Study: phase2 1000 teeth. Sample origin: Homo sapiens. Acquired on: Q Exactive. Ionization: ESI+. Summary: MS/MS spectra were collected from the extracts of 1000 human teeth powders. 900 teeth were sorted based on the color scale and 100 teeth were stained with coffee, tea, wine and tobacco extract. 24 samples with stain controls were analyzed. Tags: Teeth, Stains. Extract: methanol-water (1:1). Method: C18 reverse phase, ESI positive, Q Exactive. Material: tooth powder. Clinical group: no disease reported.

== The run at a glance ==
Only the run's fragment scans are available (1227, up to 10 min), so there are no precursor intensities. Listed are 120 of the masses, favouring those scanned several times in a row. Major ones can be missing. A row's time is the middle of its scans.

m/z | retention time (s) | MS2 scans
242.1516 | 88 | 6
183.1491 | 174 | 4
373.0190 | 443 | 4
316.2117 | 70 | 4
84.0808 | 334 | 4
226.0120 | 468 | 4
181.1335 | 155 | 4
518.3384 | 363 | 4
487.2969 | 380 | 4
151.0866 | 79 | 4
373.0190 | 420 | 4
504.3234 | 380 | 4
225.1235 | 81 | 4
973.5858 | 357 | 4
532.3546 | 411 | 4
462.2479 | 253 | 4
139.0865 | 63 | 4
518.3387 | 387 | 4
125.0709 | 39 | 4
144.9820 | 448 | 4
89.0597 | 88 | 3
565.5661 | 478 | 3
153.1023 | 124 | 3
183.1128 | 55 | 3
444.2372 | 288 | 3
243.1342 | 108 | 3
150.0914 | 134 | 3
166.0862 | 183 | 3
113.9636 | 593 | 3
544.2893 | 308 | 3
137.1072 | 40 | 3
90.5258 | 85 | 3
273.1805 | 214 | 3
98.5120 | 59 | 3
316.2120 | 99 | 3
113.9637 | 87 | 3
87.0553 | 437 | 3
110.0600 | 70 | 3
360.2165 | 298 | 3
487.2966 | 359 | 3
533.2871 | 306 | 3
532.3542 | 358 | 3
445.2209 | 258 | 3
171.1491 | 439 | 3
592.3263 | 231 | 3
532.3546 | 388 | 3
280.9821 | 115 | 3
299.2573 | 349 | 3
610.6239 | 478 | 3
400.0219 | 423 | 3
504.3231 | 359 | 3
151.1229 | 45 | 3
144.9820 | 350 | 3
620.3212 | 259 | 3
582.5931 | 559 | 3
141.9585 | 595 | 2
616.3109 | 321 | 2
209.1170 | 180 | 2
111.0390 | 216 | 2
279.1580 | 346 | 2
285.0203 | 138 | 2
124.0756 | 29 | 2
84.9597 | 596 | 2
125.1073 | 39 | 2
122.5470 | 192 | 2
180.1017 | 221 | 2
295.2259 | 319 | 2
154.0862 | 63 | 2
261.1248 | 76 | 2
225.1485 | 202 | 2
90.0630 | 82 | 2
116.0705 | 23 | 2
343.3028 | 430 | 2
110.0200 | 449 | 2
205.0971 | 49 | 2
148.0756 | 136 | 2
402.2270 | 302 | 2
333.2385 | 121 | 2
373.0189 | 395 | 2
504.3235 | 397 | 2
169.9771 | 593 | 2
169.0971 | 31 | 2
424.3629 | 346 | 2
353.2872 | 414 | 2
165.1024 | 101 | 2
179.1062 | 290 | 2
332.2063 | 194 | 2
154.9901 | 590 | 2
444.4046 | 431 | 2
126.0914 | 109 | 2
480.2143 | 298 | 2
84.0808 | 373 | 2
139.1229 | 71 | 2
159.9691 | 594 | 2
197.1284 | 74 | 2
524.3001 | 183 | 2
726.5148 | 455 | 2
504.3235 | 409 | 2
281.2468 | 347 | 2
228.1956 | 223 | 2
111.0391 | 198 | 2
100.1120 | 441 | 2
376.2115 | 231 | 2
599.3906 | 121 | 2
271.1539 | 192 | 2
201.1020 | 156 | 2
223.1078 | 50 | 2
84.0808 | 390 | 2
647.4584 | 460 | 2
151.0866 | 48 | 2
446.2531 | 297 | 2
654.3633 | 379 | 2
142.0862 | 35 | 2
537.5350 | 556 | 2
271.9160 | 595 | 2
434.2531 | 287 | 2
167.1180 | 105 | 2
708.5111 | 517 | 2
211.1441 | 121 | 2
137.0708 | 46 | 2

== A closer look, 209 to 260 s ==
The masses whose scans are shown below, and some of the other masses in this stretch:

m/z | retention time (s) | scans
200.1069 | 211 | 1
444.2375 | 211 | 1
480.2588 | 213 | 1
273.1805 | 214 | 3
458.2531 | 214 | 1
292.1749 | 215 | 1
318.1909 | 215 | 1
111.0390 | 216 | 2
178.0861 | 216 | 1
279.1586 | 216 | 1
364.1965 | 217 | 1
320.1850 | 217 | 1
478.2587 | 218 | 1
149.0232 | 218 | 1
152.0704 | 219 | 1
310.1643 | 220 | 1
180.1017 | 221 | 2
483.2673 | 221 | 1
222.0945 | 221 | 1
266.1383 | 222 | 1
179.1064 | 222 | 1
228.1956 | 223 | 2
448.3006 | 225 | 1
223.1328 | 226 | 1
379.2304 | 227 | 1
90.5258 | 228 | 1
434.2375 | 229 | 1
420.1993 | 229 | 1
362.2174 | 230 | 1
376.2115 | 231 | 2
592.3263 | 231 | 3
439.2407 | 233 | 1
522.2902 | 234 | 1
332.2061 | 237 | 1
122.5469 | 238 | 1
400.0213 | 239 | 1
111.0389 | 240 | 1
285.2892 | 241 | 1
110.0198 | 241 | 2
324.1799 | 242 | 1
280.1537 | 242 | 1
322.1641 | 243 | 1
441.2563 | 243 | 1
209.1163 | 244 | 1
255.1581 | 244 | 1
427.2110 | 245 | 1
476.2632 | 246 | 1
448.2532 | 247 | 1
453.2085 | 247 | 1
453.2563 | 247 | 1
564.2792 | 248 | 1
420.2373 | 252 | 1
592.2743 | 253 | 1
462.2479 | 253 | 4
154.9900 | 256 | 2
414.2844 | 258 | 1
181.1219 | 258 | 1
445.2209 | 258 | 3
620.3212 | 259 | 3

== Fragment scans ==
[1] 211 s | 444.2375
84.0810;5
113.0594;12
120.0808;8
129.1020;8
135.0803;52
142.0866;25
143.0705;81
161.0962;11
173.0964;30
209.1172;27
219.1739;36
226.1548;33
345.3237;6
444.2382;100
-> Ion C25H34NO6+, likely [M+H]+ of C25H33NO6; structure open. Class: Benzene and substituted derivatives.
Chance of each structure:
- C=C(C)C(=O)OCC(O)COc1ccc(C(C)(C)c2ccc(OCC(O)CN)cc2)cc1 as [M+H]+ (in silico) (0.09)
- C=C(C)C(=O)OCC(O)COc1ccc(C(C)(C)c2ccc(OCC3CO3)cc2)cc1 as [M+NH4]+ (0.04)
- something else (0.87)
Fragment ions:
- 84.0810 = C5H10N+
- 113.0594 = C6H9O2+
- 120.0808 = C8H10N+
- 135.0803 = C9H11O+
- 142.0866 = C7H12NO2+
- 143.0705 = C7H11O3+
- 161.0962 = C11H13O+
- 173.0964 = C12H13O+
- 209.1172 = C12H17O3+
- 219.1739 = C15H23O+
- 444.2382 = precursor

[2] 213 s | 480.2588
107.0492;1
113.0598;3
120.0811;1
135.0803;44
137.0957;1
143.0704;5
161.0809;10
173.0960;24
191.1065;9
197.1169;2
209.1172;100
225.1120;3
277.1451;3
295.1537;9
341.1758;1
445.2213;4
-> Ion C25H38NO8+, likely [M+NH4]+ of C25H34O8; structure open. Class: Benzene and substituted derivatives.
Fragment ions:
- 135.0803 = C9H11O+
- 143.0704 = C7H11O3+
- 161.0809 = C7H13O4+
- 173.0960 = C12H13O+
- 191.1065 = C12H15O2+
- 209.1172 = C12H17O3+
- 295.1537 = C16H23O5+ (loss of C9H15NO3)
- 445.2213 = C25H33O7+ (loss of H2O + NH3)

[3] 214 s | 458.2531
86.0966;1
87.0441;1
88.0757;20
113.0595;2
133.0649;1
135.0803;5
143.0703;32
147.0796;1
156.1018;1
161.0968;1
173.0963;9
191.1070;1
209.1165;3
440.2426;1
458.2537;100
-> Ion C26H36NO6+, likely [M+H]+ of C26H35NO6; structure open. Class: Benzene and substituted derivatives.
Chance of each structure for C26H35NO6 [M+H]+:
- C=C(C)C(=O)OCC(O)COc1ccc(C(C)(C)c2ccc(OCC(O)CNC)cc2)cc1 (in silico) (0.18)
- something else (0.82)
Fragment ions:
- 86.0966 = C5H12N+
- 88.0757 = C4H10NO+
- 113.0595 = C6H9O2+
- 135.0803 = C9H11O+
- 143.0703 = C7H11O3+
- 156.1018 = C8H14NO2+
- 173.0963 = C12H13O+
- 209.1165 = C12H17O3+
- 440.2426 = C26H34NO5+ (loss of H2O)
- 458.2537 = precursor

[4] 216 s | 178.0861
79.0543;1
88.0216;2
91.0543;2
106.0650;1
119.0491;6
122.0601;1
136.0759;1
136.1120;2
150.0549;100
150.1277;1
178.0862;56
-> Ion C10H12NO2+, likely [M+H]+ of C10H11NO2; structure open.
Chance of each structure for C10H11NO2 [M+H]+:
- 4-(azetidin-1-yl)benzoic acid, O=C(O)c1ccc(N2CCC2)cc1 (0.05)
- 1,2,3,4-tetrahydroquinoline-6-carboxylic acid, O=C(O)c1ccc2c(c1)CCCN2 (0.05)
- something else (0.90)
Fragment ions:
- 119.0491 = C8H7O+ (loss of C2H5NO)
- 150.0549 = C8H8NO2+ (loss of C2H4)
- 178.0862 = precursor

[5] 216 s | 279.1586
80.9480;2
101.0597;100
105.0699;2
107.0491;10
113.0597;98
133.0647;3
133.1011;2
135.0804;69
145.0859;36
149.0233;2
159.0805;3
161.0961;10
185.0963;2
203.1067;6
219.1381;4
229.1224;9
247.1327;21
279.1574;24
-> Best ion formula, uncertain: C16H23O4+.
Fragment ions:
- 101.0597 = C5H9O2+ (loss of C11H14O2)
- 107.0491 = C7H7O+ (loss of C9H16O3)
- 113.0597 = C6H9O2+ (loss of C10H14O2)
- 135.0804 = C9H11O+ (loss of C7H12O3)
- 145.0859 = C7H13O3+ (loss of C9H10O)
- 161.0961 = C11H13O+ (loss of C5H10O3)
- 203.1067 = C13H15O2+ (loss of C3H8O2)
- 219.1381 = C14H19O2+ (loss of C2H4O2)
- 229.1224 = C15H17O2+
- 247.1327 = C15H19O3+ (loss of CH4O)
- 279.1574 = precursor

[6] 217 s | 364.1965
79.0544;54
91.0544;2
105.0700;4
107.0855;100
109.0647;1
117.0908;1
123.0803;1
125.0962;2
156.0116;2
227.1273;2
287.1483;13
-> Ion C16H30NO8+, likely [M+NH4]+ of C16H26O8; structure open. Class: Carboxylic acids and derivatives.
Chance of each structure for C16H26O8 [M+NH4]+:
- 3,6,8-triacetyloxyoctyl acetate, CC(=O)OCCC(CCC(CCOC(C)=O)OC(C)=O)OC(C)=O (0.20)
- [6-acetyloxy-2,5-bis(acetyloxymethyl)hexyl] acetate, CC(=O)OCC(CCC(COC(C)=O)COC(C)=O)COC(C)=O (0.08)
- 2,7,8-triacetyloxyoctyl acetate, CC(=O)OCC(CCCCC(COC(C)=O)OC(C)=O)OC(C)=O (0.04)
- (3,5,6-triacetyloxy-2-methylheptyl) acetate, CC(=O)OCC(C)C(CC(OC(C)=O)C(C)OC(C)=O)OC(C)=O (0.04)
- something else (0.64)
Fragment ions:
- 79.0544 = C6H7+
- 107.0855 = C8H11+
- 287.1483 = C14H23O6+ (loss of C2H7NO2)

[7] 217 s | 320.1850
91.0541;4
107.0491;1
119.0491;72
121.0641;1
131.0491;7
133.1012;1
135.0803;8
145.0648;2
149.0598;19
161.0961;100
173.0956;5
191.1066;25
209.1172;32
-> Ion formula C18H26NO4+; adduct and structure open.
Fragment ions:
- 119.0491 = C8H7O+
- 131.0491 = C9H7O+ (loss of C9H19NO3)
- 135.0803 = C9H11O+ (loss of C9H15NO3)
- 149.0598 = C9H9O2+ (loss of C9H17NO2)
- 161.0961 = C11H13O+ (loss of C7H13NO3)
- 173.0956 = C12H13O+ (loss of C6H13NO3)
- 191.1066 = C12H15O2+ (loss of C6H11NO2)
- 209.1172 = C12H17O3+ (loss of C6H9NO)

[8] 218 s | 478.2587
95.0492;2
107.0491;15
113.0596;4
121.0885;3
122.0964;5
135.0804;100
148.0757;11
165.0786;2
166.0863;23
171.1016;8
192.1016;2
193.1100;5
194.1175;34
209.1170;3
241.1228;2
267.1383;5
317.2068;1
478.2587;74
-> Tentative formulas, best first: C29H36NO5+ 0.88. If C29H36NO5+: fragment formulas: 267.1383 C18H19O2+, 194.1175 C11H16NO2+, 171.1016 C9H15O3+, 166.0863 C9H12NO2+, 148.0757 C9H10NO+, 135.0804 C9H11O+, 122.0964 C8H12N+, 107.0491 C7H7O+.

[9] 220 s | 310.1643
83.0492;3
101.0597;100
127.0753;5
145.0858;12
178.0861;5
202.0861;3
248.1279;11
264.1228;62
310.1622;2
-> Ion formula C16H24NO5+; adduct and structure open.
Fragment ions:
- 101.0597 = C5H9O2+
- 127.0753 = C7H11O2+ (loss of C9H13NO3)
- 145.0858 = C7H13O3+ (loss of C9H11NO2)
- 178.0861 = C10H12NO2+ (loss of C6H12O3)
- 248.1279 = C14H18NO3+ (loss of C2H6O2)
- 264.1228 = C14H18NO4+ (loss of C2H6O)
- 310.1622 = precursor

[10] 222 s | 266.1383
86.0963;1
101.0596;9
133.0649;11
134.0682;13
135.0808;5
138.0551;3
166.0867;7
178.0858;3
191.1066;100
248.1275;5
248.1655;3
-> Ion formula C14H20NO4+; adduct and structure open.
Fragment ions:
- 101.0596 = C5H9O2+ (loss of C9H11NO2)
- 133.0649 = C9H9O+ (loss of C5H11NO3)
- 135.0808 = C9H11O+ (loss of C5H9NO3)
- 166.0867 = C9H12NO2+ (loss of C5H8O2)
- 191.1066 = C12H15O2+ (loss of C2H5NO2)
- 248.1275 = C14H18NO3+ (loss of H2O)

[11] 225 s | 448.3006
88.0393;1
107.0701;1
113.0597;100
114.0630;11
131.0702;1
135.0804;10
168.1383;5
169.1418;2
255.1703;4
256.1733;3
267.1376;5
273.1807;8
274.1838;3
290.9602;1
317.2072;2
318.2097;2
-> By mass alone: 168.1383 C10H18NO+, 135.0804 C9H11O+, 113.0597 C6H9O2+.

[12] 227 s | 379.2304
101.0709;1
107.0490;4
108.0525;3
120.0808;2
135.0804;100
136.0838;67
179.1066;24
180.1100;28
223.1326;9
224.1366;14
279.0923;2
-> Likely CC(C)(c1ccc(OCCO)cc1)c1ccc(OCCOCCO)cc1 (C21H28O5, [M+NH4]+). Class: Benzene and substituted derivatives. What was isolated is the M+1 isotope of that ion.

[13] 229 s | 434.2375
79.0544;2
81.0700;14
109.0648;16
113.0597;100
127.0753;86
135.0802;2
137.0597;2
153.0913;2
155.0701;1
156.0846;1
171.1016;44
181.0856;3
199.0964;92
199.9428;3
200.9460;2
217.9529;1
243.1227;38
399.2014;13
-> Ion C20H36NO9+, likely [M+NH4]+ of C20H32O9; structure open. Class: Carboxylic acids and derivatives.
Fragment ions:
- 81.0700 = C6H9+
- 109.0648 = C7H9O+
- 113.0597 = C6H9O2+
- 127.0753 = C7H11O2+
- 171.1016 = C9H15O3+
- 199.0964 = C10H15O4+
- 243.1227 = C12H19O5+ (loss of C8H17NO4)
- 399.2014 = C20H31O8+ (loss of H2O + NH3)

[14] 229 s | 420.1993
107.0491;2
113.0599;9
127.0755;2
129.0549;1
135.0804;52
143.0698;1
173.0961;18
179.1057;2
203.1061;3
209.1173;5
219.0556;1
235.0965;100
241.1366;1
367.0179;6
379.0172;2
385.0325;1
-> Ion C22H30NO7+, likely [M+NH4]+ of C22H26O7; structure open. Class: Benzene and substituted derivatives.
Chance of each structure for C22H26O7 [M+NH4]+:
- CC(C)(c1ccc(OCC(O)CO)cc1)c1ccc(OCC2COC(=O)O2)cc1 (in silico) (0.21)
- something else (0.79)
Fragment ions:
- 113.0599 = C6H9O2+
- 135.0804 = C9H11O+
- 173.0961 = C12H13O+
- 209.1173 = C12H17O3+
- 235.0965 = C13H15O4+ (loss of C9H15NO3)

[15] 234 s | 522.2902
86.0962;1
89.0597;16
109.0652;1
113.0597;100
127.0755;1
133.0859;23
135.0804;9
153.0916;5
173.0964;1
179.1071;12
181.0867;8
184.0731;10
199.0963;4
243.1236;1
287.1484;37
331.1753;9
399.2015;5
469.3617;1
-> Ion C24H44NO11+, likely [M+NH4]+ of C24H40O11; structure open. Class: Carboxylic acids and derivatives.
Fragment ions:
- 89.0597 = C4H9O2+
- 113.0597 = C6H9O2+
- 133.0859 = C6H13O3+
- 135.0804 = C9H11O+
- 153.0916 = C9H13O2+
- 179.1071 = C11H15O2+
- 181.0867 = C10H13O3+
- 199.0963 = C10H15O4+
- 287.1484 = C14H23O6+
- 331.1753 = C16H27O7+ (loss of C8H17NO4)

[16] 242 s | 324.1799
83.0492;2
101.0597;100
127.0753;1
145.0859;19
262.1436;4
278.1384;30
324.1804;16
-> Ion formula C17H26NO5+; adduct and structure open.
Fragment ions:
- 101.0597 = C5H9O2+
- 145.0859 = C7H13O3+ (loss of C10H13NO2)
- 262.1436 = C15H20NO3+ (loss of C2H6O2)
- 278.1384 = C15H20NO4+ (loss of C2H6O)
- 324.1804 = precursor

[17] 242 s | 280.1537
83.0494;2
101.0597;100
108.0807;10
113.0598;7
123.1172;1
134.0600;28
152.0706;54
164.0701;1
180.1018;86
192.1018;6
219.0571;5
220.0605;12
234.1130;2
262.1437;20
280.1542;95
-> Ion formula C15H22NO4+; adduct and structure open. Class: Benzene and substituted derivatives.
Fragment ions:
- 101.0597 = C5H9O2+ (loss of C10H13NO2)
- 108.0807 = C7H10N+ (loss of C8H12O4)
- 113.0598 = C6H9O2+ (loss of C9H13NO2)
- 134.0600 = C8H8NO+ (loss of C7H14O3)
- 152.0706 = C8H10NO2+ (loss of C7H12O2)
- 180.1018 = C10H14NO2+ (loss of C5H8O2)
- 192.1018 = C11H14NO2+ (loss of C4H8O2)
- 262.1437 = C15H20NO3+ (loss of H2O)
- 280.1542 = precursor

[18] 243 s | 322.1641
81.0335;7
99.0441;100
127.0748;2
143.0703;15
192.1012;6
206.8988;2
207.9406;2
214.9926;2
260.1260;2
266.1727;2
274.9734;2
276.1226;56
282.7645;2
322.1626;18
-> Ion C17H24NO5+, likely [M+H]+ of C17H23NO5; structure open.
Fragment ions:
- 81.0335 = C5H5O+
- 99.0441 = C5H7O2+
- 143.0703 = C7H11O3+ (loss of C10H13NO2)
- 192.1012 = C11H14NO2+ (loss of C6H10O3)
- 276.1226 = C15H18NO4+ (loss of C2H6O)
- 322.1626 = precursor

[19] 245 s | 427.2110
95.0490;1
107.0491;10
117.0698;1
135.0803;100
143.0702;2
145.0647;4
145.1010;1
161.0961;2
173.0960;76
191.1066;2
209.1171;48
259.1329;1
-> Ion formula C25H31O6+; adduct and structure open. Class: Benzene and substituted derivatives.
Fragment ions:
- 107.0491 = C7H7O+
- 135.0803 = C9H11O+
- 173.0960 = C12H13O+
- 209.1171 = C12H17O3+

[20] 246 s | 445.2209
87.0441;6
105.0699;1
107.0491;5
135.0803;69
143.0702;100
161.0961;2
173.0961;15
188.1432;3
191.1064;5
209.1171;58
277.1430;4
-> Ion C25H33O7+, likely [M+H]+ of C25H32O7; structure open. Class: Benzene and substituted derivatives.
Chance of each structure for C25H32O7 [M+H]+:
- C=C(C)C(=O)OCC(O)COc1ccc(C(C)(C)c2ccc(OCC(O)CO)cc2)cc1 (in silico) (0.19)
- CC=CC(=O)OCC(O)COc1ccc(C(C)(C)c2ccc(OCC(O)CO)cc2)cc1 (in silico) (0.03)
- something else (0.78)
Fragment ions:
- 87.0441 = C4H7O2+
- 107.0491 = C7H7O+
- 135.0803 = C9H11O+
- 143.0702 = C7H11O3+
- 173.0961 = C12H13O+
- 191.1064 = C12H15O2+
- 209.1171 = C12H17O3+
- 277.1430 = C16H21O4+ (loss of C9H12O3)

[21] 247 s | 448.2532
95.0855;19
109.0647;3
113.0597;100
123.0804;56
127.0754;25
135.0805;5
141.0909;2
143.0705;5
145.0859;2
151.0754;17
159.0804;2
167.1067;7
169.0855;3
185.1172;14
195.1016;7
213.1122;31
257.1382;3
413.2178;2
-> Ion C21H38NO9+, likely [M+NH4]+ of C21H34O9; structure open. Class: Carboxylic acids and derivatives.
Fragment ions:
- 95.0855 = C7H11+
- 113.0597 = C6H9O2+
- 123.0804 = C8H11O+
- 127.0754 = C7H11O2+
- 135.0805 = C9H11O+
- 143.0705 = C7H11O3+
- 151.0754 = C9H11O2+
- 167.1067 = C10H15O2+
- 185.1172 = C10H17O3+
- 195.1016 = C11H15O3+
- 213.1122 = C11H17O4+

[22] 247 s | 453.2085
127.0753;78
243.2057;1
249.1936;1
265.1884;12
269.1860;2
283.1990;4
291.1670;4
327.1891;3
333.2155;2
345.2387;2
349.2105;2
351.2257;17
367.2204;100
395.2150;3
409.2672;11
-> Elutes with scan 21, and the two masses fit one molecule, C21H34O9, as [M+NH4]+ there and [M+Na]+ here. That would make the ion C21H34NaO9+.

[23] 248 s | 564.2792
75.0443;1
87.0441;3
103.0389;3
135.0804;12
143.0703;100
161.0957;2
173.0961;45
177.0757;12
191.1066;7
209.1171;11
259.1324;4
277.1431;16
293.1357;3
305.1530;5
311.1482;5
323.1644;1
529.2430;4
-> Level 3: related to the [M+NH4]+ ion of {(Propane-2,2-diyl)bis[(4,1-phenylene)oxy]-2-hydroxypropane-3,1-diyl} bis(2-methylprop-2-enoate), C=C(C)C(=O)OCC(O)COc1ccc(C(C)(C)c2ccc(OCC(O)COC(=O)C(=C)C)cc2)cc1, with +H2O2 (+34.0055 Da). 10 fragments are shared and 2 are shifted. Ion C29H42NO10+, neutral C29H38O10. The scaffold is a hypothesis.
Fragment ions:
- 87.0441 = C4H7O2+
- 103.0389 = C4H7O3+
- 135.0804 = C9H11O+
- 143.0703 = C7H11O3+
- 173.0961 = C12H13O+
- 177.0757 = C7H13O5+
- 191.1066 = C12H15O2+
- 209.1171 = C12H17O3+
- 259.1324 = C16H19O3+
- 277.1431 = C16H21O4+
- 305.1530 = C21H21O2+
- 311.1482 = C16H23O6+
- 323.1644 = C21H23O3+
- 529.2430 = C29H37O9+ (loss of H2O + NH3)

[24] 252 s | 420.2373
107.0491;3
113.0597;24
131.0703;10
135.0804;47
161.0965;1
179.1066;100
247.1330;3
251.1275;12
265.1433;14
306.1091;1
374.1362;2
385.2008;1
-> Ion C23H34NO6+, likely [M+NH4]+ of C23H30O6; structure open. Class: Benzene and substituted derivatives.
Fragment ions:
- 113.0597 = C6H9O2+
- 131.0703 = C6H11O3+
- 135.0804 = C9H11O+
- 179.1066 = C11H15O2+
- 251.1275 = C14H19O4+ (loss of C9H15NO2)
- 265.1433 = C15H21O4+ (loss of C8H13NO2)

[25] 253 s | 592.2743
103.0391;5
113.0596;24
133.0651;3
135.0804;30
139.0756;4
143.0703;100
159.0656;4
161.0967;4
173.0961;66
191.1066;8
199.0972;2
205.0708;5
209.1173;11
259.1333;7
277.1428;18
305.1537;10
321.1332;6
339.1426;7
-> Ion C30H42NO11+, likely [M+NH4]+ of C30H38O11; structure open. Class: Benzene and substituted derivatives.
Fragment ions:
- 103.0391 = C4H7O3+
- 113.0596 = C6H9O2+
- 135.0804 = C9H11O+
- 143.0703 = C7H11O3+
- 161.0967 = C11H13O+
- 173.0961 = C12H13O+
- 191.1066 = C12H15O2+
- 205.0708 = C8H13O6+
- 209.1173 = C12H17O3+
- 259.1333 = C16H19O3+
- 277.1428 = C16H21O4+
- 305.1537 = C21H21O2+
- 321.1332 = C17H21O6+
- 339.1426 = C17H23O7+

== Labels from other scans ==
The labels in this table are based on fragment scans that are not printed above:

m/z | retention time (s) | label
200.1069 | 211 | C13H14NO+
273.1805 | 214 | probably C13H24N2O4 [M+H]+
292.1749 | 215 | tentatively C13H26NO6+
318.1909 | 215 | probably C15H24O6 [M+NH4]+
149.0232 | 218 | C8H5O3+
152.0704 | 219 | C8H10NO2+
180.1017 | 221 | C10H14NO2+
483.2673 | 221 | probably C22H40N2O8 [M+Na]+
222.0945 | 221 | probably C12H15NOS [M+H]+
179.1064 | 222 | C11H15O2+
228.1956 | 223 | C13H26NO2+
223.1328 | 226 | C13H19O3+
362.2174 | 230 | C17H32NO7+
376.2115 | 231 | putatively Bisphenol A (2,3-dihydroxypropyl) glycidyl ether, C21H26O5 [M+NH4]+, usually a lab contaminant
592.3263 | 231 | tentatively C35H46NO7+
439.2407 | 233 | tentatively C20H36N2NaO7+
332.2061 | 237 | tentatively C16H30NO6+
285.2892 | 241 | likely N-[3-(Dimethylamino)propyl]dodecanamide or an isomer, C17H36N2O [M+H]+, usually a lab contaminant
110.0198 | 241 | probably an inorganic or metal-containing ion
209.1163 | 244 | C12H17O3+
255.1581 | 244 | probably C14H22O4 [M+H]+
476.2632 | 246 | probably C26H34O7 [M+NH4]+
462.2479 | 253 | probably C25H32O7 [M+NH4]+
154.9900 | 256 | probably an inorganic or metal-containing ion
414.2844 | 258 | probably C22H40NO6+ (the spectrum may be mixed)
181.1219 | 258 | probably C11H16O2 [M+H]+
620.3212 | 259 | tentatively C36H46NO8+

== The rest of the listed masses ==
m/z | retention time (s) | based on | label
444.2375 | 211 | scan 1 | probably C25H33NO6 [M+H]+
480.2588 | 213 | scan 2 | probably C25H34O8 [M+NH4]+
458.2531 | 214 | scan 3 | probably C26H35NO6 [M+H]+
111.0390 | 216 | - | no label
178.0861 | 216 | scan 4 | probably C10H11NO2 [M+H]+
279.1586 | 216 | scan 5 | tentatively C16H23O4+
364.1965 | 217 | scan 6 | probably C16H26O8 [M+NH4]+
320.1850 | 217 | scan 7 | C18H26NO4+
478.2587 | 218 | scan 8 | no label
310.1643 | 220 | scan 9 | C16H24NO5+
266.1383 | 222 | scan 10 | C14H20NO4+
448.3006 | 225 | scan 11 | no label
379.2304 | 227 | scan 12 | perhaps an isotope peak of C21H32NO5+
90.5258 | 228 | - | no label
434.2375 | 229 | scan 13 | probably C20H32O9 [M+NH4]+
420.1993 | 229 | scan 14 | probably C22H26O7 [M+NH4]+
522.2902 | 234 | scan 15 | probably C24H40O11 [M+NH4]+
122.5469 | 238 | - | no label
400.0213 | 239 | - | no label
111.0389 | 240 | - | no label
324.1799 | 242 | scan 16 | C17H26NO5+
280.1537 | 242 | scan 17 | C15H22NO4+
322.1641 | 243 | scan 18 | probably C17H23NO5 [M+H]+
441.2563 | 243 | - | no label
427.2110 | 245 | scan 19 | C25H31O6+
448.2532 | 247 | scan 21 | probably C21H34O9 [M+NH4]+
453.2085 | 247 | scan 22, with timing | probably [M+Na]+ of the molecule that gives 448.2532 (C21H34O9)
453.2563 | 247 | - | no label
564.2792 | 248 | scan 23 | probably C29H38O10 [M+NH4]+
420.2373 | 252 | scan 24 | probably C23H30O6 [M+NH4]+
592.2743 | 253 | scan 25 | probably C30H38O11 [M+NH4]+
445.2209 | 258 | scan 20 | probably C25H32O7 [M+H]+

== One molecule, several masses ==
- At 247 s, 2 masses probably come from one molecule, C21H34O9: 448.2532 [M+NH4]+ and 453.2085 [M+Na]+.